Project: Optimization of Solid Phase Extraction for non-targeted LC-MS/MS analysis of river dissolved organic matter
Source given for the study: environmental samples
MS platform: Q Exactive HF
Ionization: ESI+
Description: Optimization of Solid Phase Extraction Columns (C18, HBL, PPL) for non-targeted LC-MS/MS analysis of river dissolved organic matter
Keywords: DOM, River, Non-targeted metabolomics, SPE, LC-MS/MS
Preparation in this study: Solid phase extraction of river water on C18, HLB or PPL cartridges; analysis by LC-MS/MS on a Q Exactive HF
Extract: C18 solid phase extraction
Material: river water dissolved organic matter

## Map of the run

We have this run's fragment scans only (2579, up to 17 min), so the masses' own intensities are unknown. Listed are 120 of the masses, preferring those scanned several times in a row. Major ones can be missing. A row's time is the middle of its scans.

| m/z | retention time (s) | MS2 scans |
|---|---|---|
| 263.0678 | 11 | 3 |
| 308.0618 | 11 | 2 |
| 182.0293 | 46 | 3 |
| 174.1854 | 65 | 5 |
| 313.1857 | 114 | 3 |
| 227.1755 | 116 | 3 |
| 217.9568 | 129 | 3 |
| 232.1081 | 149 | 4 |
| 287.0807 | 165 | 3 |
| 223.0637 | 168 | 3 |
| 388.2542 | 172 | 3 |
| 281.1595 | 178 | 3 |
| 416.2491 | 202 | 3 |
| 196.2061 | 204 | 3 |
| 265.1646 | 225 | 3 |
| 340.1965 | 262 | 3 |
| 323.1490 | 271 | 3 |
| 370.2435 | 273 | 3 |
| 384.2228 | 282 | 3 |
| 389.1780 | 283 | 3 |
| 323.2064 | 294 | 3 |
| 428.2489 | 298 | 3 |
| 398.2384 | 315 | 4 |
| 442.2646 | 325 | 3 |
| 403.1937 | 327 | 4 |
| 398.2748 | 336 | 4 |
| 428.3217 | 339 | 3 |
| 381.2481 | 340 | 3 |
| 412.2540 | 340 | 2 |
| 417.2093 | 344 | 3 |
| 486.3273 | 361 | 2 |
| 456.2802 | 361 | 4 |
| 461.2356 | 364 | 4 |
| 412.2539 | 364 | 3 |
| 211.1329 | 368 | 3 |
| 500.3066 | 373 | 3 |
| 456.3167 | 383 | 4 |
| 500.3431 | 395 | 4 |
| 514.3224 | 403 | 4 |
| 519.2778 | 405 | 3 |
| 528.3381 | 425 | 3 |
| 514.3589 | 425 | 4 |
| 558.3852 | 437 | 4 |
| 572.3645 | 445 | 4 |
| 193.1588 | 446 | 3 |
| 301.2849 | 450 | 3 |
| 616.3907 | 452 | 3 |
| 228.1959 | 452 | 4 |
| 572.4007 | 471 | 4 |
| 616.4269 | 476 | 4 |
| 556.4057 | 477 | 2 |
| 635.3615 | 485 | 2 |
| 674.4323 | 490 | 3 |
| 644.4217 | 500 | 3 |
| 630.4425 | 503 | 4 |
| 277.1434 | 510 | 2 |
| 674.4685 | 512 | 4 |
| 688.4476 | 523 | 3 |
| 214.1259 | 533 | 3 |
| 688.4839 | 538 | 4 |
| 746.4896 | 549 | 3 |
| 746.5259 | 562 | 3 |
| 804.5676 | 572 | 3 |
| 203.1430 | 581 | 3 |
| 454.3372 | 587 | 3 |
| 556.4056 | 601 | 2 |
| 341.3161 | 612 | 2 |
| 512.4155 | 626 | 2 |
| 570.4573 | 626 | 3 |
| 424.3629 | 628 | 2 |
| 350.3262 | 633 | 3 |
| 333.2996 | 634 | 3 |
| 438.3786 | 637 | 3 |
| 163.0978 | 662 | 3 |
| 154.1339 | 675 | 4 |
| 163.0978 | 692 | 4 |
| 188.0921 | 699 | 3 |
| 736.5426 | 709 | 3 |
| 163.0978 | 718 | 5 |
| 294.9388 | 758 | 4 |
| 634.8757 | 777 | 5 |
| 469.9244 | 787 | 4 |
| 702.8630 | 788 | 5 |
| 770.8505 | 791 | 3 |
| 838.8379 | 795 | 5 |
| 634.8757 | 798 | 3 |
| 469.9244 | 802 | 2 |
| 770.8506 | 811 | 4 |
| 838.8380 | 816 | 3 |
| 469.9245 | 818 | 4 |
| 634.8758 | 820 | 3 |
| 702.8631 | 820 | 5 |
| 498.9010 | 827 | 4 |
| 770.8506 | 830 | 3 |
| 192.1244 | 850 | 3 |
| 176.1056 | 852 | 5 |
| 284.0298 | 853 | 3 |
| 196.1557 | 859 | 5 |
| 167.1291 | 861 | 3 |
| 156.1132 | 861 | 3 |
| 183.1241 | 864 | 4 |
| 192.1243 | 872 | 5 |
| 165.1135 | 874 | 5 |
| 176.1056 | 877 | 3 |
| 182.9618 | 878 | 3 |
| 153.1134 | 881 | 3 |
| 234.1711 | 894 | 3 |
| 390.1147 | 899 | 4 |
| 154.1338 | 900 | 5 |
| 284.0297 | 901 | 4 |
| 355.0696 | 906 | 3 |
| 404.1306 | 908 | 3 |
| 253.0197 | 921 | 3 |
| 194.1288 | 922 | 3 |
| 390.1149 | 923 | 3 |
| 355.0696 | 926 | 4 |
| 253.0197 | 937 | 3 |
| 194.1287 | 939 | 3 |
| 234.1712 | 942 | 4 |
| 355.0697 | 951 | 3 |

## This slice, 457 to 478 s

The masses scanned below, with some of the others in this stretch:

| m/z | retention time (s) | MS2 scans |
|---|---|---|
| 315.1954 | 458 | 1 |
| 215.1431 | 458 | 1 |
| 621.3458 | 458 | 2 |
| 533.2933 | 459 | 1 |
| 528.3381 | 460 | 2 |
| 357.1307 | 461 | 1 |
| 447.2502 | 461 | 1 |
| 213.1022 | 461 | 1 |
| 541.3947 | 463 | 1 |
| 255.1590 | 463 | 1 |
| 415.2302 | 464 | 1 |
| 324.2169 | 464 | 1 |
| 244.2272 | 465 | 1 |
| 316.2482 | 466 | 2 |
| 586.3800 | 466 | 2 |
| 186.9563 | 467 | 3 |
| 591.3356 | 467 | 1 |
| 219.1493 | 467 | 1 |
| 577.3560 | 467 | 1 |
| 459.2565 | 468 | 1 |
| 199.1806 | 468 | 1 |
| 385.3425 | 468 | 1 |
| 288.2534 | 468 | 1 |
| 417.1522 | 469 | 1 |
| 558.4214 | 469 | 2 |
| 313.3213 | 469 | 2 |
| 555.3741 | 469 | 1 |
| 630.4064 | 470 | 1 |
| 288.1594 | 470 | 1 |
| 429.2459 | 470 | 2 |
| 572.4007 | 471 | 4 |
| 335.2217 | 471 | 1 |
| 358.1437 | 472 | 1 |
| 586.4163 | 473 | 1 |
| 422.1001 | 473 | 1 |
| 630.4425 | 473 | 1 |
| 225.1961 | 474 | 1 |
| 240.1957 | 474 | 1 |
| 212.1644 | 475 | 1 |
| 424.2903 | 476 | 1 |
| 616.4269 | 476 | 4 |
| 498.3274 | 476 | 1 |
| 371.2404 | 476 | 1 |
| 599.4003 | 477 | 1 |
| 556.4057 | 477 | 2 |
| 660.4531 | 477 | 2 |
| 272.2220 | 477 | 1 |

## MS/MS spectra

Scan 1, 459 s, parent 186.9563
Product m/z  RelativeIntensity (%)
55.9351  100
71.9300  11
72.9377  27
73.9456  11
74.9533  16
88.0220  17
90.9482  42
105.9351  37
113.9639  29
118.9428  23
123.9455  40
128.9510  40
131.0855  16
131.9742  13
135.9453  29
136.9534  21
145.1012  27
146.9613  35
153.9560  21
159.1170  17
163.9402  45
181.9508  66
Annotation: Likely inorganic or metal-containing ion. Confidence 0.80.

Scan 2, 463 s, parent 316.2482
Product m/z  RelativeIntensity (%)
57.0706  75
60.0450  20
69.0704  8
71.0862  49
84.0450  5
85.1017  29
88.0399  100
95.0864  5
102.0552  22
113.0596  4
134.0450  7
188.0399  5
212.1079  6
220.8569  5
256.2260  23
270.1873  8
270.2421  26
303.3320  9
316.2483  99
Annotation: Peaks explained: 88.0399 C3H6NO2+, 85.1017 C6H13+, 71.0862 C5H11+, 57.0706 C4H9+. Composition C17H34NO4+; not identified further. Confidence 1.00.

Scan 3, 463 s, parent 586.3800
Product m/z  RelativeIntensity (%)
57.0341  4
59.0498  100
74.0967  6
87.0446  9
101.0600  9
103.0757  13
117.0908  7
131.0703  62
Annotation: Assigned ions: 131.0703 C6H11O3+, 59.0498 C3H7O+. C27H56NO12+; most likely C27H52O12 as [M+NH4]+. No structure assigned. Confidence 0.94.

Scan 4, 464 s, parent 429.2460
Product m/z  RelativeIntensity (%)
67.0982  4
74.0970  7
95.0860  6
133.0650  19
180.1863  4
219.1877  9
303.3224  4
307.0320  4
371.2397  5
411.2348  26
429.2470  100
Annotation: Neutral losses: H2O to 411.2348. By mass alone: 95.0860 C7H11+. No confident formula. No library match.

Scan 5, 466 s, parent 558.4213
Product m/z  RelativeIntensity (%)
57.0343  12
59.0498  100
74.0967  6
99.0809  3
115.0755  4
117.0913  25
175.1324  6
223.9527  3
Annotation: Peaks explained: 117.0913 C6H13O2+, 59.0498 C3H7O+. Best structure, with high confidence: PPG (9), CC(O)COC(C)COC(C)COC(C)COC(C)COC(C)COC(C)COC(C)COC(C)CO (C27H56O10, [M+NH4]+). Confidence 0.97.
Ranked candidates for C27H56O10 [M+NH4]+:
PPG (9), CC(O)COC(C)COC(C)COC(C)COC(C)COC(C)COC(C)COC(C)COC(C)CO 97%
not listed 3%

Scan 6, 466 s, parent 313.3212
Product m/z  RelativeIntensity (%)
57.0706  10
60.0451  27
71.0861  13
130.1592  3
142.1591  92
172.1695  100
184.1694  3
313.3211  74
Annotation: Fragments: 172.1695 C10H22NO+, 142.1591 C9H20N+, 71.0861 C5H11+, 60.0451 C2H6NO+. C19H41N2O+; most likely C19H40N2O as [M+H]+. No structure assigned. Confidence 0.98. Class: Carboxylic acids and derivatives.
Ranked candidates for C19H40N2O [M+H]+:
CCCCCCCCNCCC(=O)NCCCCCCCC (in silico) 10%
not listed 90%

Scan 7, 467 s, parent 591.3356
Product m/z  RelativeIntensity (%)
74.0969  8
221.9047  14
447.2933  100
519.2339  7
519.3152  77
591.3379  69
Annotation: Elutes with scan 3, and together they fit one molecule, C27H52O12, as [M+NH4]+ there and [M+Na]+ here. So this ion is probably C27H52NaO12+.

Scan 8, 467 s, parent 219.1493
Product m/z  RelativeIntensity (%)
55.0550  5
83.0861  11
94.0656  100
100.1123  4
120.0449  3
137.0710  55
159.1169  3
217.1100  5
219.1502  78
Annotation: Assigned ions: 137.0710 C7H9N2O+, 94.0656 C6H8N+, 83.0861 C6H11+, 55.0550 C4H7+. [M+H]+ of C13H18N2O, probably 1-cyclohexyl-3-phenylurea, O=C(Nc1ccccc1)NC1CCCCC1. Confidence 0.75.
Ranked candidates for C13H18N2O [M+H]+:
1-cyclohexyl-3-phenylurea, O=C(Nc1ccccc1)NC1CCCCC1 75%
not listed 25%

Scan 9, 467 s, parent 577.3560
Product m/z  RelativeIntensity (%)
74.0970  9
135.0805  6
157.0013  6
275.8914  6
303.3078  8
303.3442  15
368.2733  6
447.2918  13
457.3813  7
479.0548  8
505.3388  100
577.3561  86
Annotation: C27H54NaO11+; most likely C27H54O11 as [M+Na]+. No structure assigned. This ion alone may not settle the call. Confidence 0.92.

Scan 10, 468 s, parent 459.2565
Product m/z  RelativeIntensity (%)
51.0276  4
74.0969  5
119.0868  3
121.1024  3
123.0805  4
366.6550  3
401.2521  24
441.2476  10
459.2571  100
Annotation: Neutral losses: H2O to 441.2476. Best ion formula, uncertain: C21H40NaO9+. This ion alone may not settle the call.

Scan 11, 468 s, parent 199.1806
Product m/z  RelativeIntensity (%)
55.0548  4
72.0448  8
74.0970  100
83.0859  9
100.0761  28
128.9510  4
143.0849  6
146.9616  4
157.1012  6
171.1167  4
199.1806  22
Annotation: C11H23N2O+; most likely C11H22N2O as [M+H]+. No structure assigned. Confidence 0.94. Class: Organic carbonic acids and derivatives.
Ranked candidates for C11H22N2O [M+H]+:
3-cyclohexyl-1,1-diethylurea, CCN(CC)C(=O)NC1CCCCC1 20%
not listed 80%

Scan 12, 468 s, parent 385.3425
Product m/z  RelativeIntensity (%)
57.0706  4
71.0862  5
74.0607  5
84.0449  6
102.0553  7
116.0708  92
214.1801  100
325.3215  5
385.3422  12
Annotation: Peaks explained: 325.3215 C20H41N2O+, 214.1801 C12H24NO2+, 116.0708 C5H10NO2+, 102.0553 C4H8NO2+, 84.0449 C4H6NO+, 74.0607 C3H8NO+. C22H45N2O3+; most likely C22H44N2O3 as [M+H]+. No structure assigned. Confidence 0.99.

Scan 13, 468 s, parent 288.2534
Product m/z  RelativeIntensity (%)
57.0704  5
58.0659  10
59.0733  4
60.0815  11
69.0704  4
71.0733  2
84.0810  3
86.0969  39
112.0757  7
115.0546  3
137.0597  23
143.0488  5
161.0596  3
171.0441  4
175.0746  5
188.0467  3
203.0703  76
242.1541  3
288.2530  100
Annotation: Assigned product ions: 86.0969 C5H12N+, 60.0815 C3H10N+. Best ion formula, uncertain: C16H34NO3+.

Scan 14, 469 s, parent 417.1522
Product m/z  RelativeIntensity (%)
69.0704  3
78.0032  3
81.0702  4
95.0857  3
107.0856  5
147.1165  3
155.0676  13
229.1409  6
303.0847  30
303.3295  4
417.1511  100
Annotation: Assigned ions: 303.0847 C14H16NaO6+, 155.0676 C6H12NaO3+, 147.1165 C11H15+, 107.0856 C8H11+, 95.0857 C7H11+, 81.0702 C6H9+. C20H26NaO8+; most likely C20H26O8 as [M+Na]+. No structure assigned. Confidence 0.71.
Ranked candidates for C20H26O8 [M+Na]+:
6-[2-(5-carboxypentoxycarbonyl)benzoyl]oxyhexanoic acid, O=C(O)CCCCCOC(=O)c1ccccc1C(=O)OCCCCCC(=O)O 35%
bis(2-hydroxyhexanoyl) benzene-1,2-dicarboxylate, CCCCC(O)C(=O)OC(=O)c1ccccc1C(=O)OC(=O)C(O)CCCC 12%
CC(C)(C)C(OC(=O)c1ccccc1C(=O)OC(C(=O)O)C(C)(C)C)C(=O)O 3%
not listed 50%

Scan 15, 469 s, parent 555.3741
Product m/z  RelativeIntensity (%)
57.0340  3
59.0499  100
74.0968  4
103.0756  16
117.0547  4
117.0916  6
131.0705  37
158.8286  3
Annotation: Appears at about the same time as scan 9, and the two masses fit one molecule, C27H54O11, as [M+Na]+ there and [M+H]+ here. So this ion is probably C27H55O11+.

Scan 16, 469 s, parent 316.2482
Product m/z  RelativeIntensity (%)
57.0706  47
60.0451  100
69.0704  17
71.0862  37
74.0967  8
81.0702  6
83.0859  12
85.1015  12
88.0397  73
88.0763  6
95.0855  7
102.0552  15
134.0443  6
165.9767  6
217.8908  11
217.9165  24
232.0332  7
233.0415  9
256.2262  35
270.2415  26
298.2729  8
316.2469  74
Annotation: Assigned ions: 102.0552 C4H8NO2+, 88.0397 C3H6NO2+, 71.0862 C5H11+, 69.0704 C5H9+, 60.0451 C2H6NO+, 57.0706 C4H9+. Composition C17H34NO4+; not identified further. Confidence 1.00.

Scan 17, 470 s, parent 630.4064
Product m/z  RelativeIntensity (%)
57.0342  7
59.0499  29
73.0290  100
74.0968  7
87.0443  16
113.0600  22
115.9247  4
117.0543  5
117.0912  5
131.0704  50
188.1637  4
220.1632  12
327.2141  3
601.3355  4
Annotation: Assigned product ions: 131.0704 C6H11O3+, 73.0290 C3H5O2+, 59.0499 C3H7O+. Best ion formula, uncertain: C29H60NO13+. Confidence 0.50.

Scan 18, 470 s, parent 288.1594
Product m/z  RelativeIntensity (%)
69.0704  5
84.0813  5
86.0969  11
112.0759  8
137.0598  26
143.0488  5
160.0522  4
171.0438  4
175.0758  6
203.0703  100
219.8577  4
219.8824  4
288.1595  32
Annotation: Assigned ions: 203.0703 C12H11O3+, 175.0758 C11H11O2+, 143.0488 C10H7O+, 137.0598 C8H9O2+, 112.0759 C6H10NO+, 86.0969 C5H12N+. Tentatively Feruperin, COc1cc(C=CC=CC(=O)N2CCCCC2)ccc1O (C17H21NO3, [M+H]+). Confidence 0.61.
Ranked candidates for C17H21NO3 [M+H]+:
Feruperin, COc1cc(C=CC=CC(=O)N2CCCCC2)ccc1O 61%
COc1ccc(C=CC=CC(=O)N2CCCCC2)cc1O (in silico) 3%
not listed 36%

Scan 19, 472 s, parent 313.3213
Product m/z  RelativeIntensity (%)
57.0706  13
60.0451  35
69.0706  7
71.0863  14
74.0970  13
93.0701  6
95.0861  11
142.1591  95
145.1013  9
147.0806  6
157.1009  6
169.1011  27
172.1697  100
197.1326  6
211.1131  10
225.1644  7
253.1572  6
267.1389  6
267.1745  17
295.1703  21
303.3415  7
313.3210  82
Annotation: Fragments: 172.1697 C10H22NO+, 142.1591 C9H20N+, 74.0970 C4H12N+, 71.0863 C5H11+, 60.0451 C2H6NO+, 57.0706 C4H9+. C19H41N2O+; most likely C19H40N2O as [M+H]+. No structure assigned. Confidence 0.96.

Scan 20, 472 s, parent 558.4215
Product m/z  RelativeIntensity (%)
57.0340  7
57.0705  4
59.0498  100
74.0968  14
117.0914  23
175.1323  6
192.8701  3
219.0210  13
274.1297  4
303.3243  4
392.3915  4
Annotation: Peaks explained: 117.0914 C6H13O2+, 59.0498 C3H7O+. [M+NH4]+ of C27H56O10, probably PPG (9), CC(O)COC(C)COC(C)COC(C)COC(C)COC(C)COC(C)COC(C)COC(C)CO. Confidence 0.85.
Ranked candidates for C27H56O10 [M+NH4]+:
PPG (9), CC(O)COC(C)COC(C)COC(C)COC(C)COC(C)COC(C)COC(C)COC(C)CO 85%
not listed 15%

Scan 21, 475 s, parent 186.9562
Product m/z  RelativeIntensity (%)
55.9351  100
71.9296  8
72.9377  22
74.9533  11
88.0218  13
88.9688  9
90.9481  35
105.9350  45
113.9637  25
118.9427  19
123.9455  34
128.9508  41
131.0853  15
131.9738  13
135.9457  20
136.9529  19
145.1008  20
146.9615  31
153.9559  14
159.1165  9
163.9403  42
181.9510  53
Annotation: Likely inorganic or metal-containing ion. Confidence 0.80.

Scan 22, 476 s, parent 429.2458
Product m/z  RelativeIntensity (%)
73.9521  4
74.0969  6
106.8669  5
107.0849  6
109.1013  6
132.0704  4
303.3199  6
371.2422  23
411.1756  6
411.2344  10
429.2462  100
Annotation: By mass alone: 109.1013 C8H13+, 74.0969 C4H12N+. No confident formula. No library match.

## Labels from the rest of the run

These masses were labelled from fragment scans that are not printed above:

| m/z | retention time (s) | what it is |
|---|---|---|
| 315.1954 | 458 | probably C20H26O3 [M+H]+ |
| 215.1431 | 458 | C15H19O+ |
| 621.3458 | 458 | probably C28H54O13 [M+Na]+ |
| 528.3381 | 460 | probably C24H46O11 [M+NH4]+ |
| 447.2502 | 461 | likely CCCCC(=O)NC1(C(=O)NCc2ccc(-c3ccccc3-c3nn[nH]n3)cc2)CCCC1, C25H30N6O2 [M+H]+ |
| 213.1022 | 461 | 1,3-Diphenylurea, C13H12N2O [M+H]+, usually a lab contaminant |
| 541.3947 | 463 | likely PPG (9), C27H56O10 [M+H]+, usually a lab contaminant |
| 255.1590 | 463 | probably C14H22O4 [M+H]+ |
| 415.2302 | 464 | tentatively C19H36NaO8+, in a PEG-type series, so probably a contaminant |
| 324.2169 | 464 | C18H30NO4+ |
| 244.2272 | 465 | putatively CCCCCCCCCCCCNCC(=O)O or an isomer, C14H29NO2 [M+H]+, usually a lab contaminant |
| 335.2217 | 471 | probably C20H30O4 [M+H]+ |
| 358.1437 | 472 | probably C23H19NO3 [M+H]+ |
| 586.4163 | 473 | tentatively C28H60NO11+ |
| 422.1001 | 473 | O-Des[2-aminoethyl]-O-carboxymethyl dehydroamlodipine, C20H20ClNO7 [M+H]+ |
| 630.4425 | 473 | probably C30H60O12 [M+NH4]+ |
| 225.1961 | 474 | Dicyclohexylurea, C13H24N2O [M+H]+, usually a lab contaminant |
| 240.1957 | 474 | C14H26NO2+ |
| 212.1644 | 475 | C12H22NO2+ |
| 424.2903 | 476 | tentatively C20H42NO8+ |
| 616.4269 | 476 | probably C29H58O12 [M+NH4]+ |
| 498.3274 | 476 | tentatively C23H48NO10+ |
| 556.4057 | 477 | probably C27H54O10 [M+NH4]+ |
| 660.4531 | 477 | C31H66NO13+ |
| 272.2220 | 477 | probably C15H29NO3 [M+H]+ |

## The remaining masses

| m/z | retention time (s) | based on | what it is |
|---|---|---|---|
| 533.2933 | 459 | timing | probably [M+Na]+ of the molecule that gives 528.3381 (C24H46O11) |
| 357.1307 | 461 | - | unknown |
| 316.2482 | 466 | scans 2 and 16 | C17H34NO4+ |
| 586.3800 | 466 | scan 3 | probably C27H52O12 [M+NH4]+ |
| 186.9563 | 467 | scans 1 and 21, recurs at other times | probably an inorganic or metal-containing ion (perhaps background, or a peak's tail) |
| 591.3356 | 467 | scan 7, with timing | probably [M+Na]+ of the molecule that gives 586.3800 (C27H52O12) |
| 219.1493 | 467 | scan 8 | likely 1-cyclohexyl-3-phenylurea, C13H18N2O [M+H]+ |
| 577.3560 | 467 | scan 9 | probably C27H54O11 [M+Na]+ |
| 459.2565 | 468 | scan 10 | tentatively C21H40NaO9+, in a PEG-type series, so probably a contaminant |
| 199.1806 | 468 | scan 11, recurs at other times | probably C11H22N2O [M+H]+ (perhaps background, or a peak's tail) |
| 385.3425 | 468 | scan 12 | probably C22H44N2O3 [M+H]+ |
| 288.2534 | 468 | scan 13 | tentatively C16H34NO3+ |
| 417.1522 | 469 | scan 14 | probably C20H26O8 [M+Na]+ |
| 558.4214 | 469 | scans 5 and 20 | PPG (9), C27H56O10 [M+NH4]+, usually a lab contaminant |
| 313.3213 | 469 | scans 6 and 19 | probably C19H40N2O [M+H]+ |
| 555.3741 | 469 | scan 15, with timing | probably [M+H]+ of the molecule that gives 577.3560 (C27H54O11) |
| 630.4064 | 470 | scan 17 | tentatively C29H60NO13+ |
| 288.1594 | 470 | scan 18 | tentatively Feruperin, C17H21NO3 [M+H]+ |
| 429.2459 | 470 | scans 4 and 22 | unknown |
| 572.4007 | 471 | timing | probably [M+NH4]+ of the molecule that gives 577.3560 (C27H54O11) |
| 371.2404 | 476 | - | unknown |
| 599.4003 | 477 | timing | probably [M+H]+ of the molecule that gives 616.4269 (C29H58O12) |

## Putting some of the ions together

- At 460 s, 2 masses probably come from one molecule, C24H46O11: 528.3381 [M+NH4]+ and 533.2933 [M+Na]+.
- At 466 s, 2 masses probably come from one molecule, C27H52O12: 586.3800 [M+NH4]+ and 591.3356 [M+Na]+.
- At 467 s, 3 masses probably come from one molecule, C27H54O11: 577.3560 [M+Na]+, 555.3741 [M+H]+ and 572.4007 [M+NH4]+.
- At 476 s, 2 masses probably come from one molecule, C29H58O12: 616.4269 [M+NH4]+ and 599.4003 [M+H]+.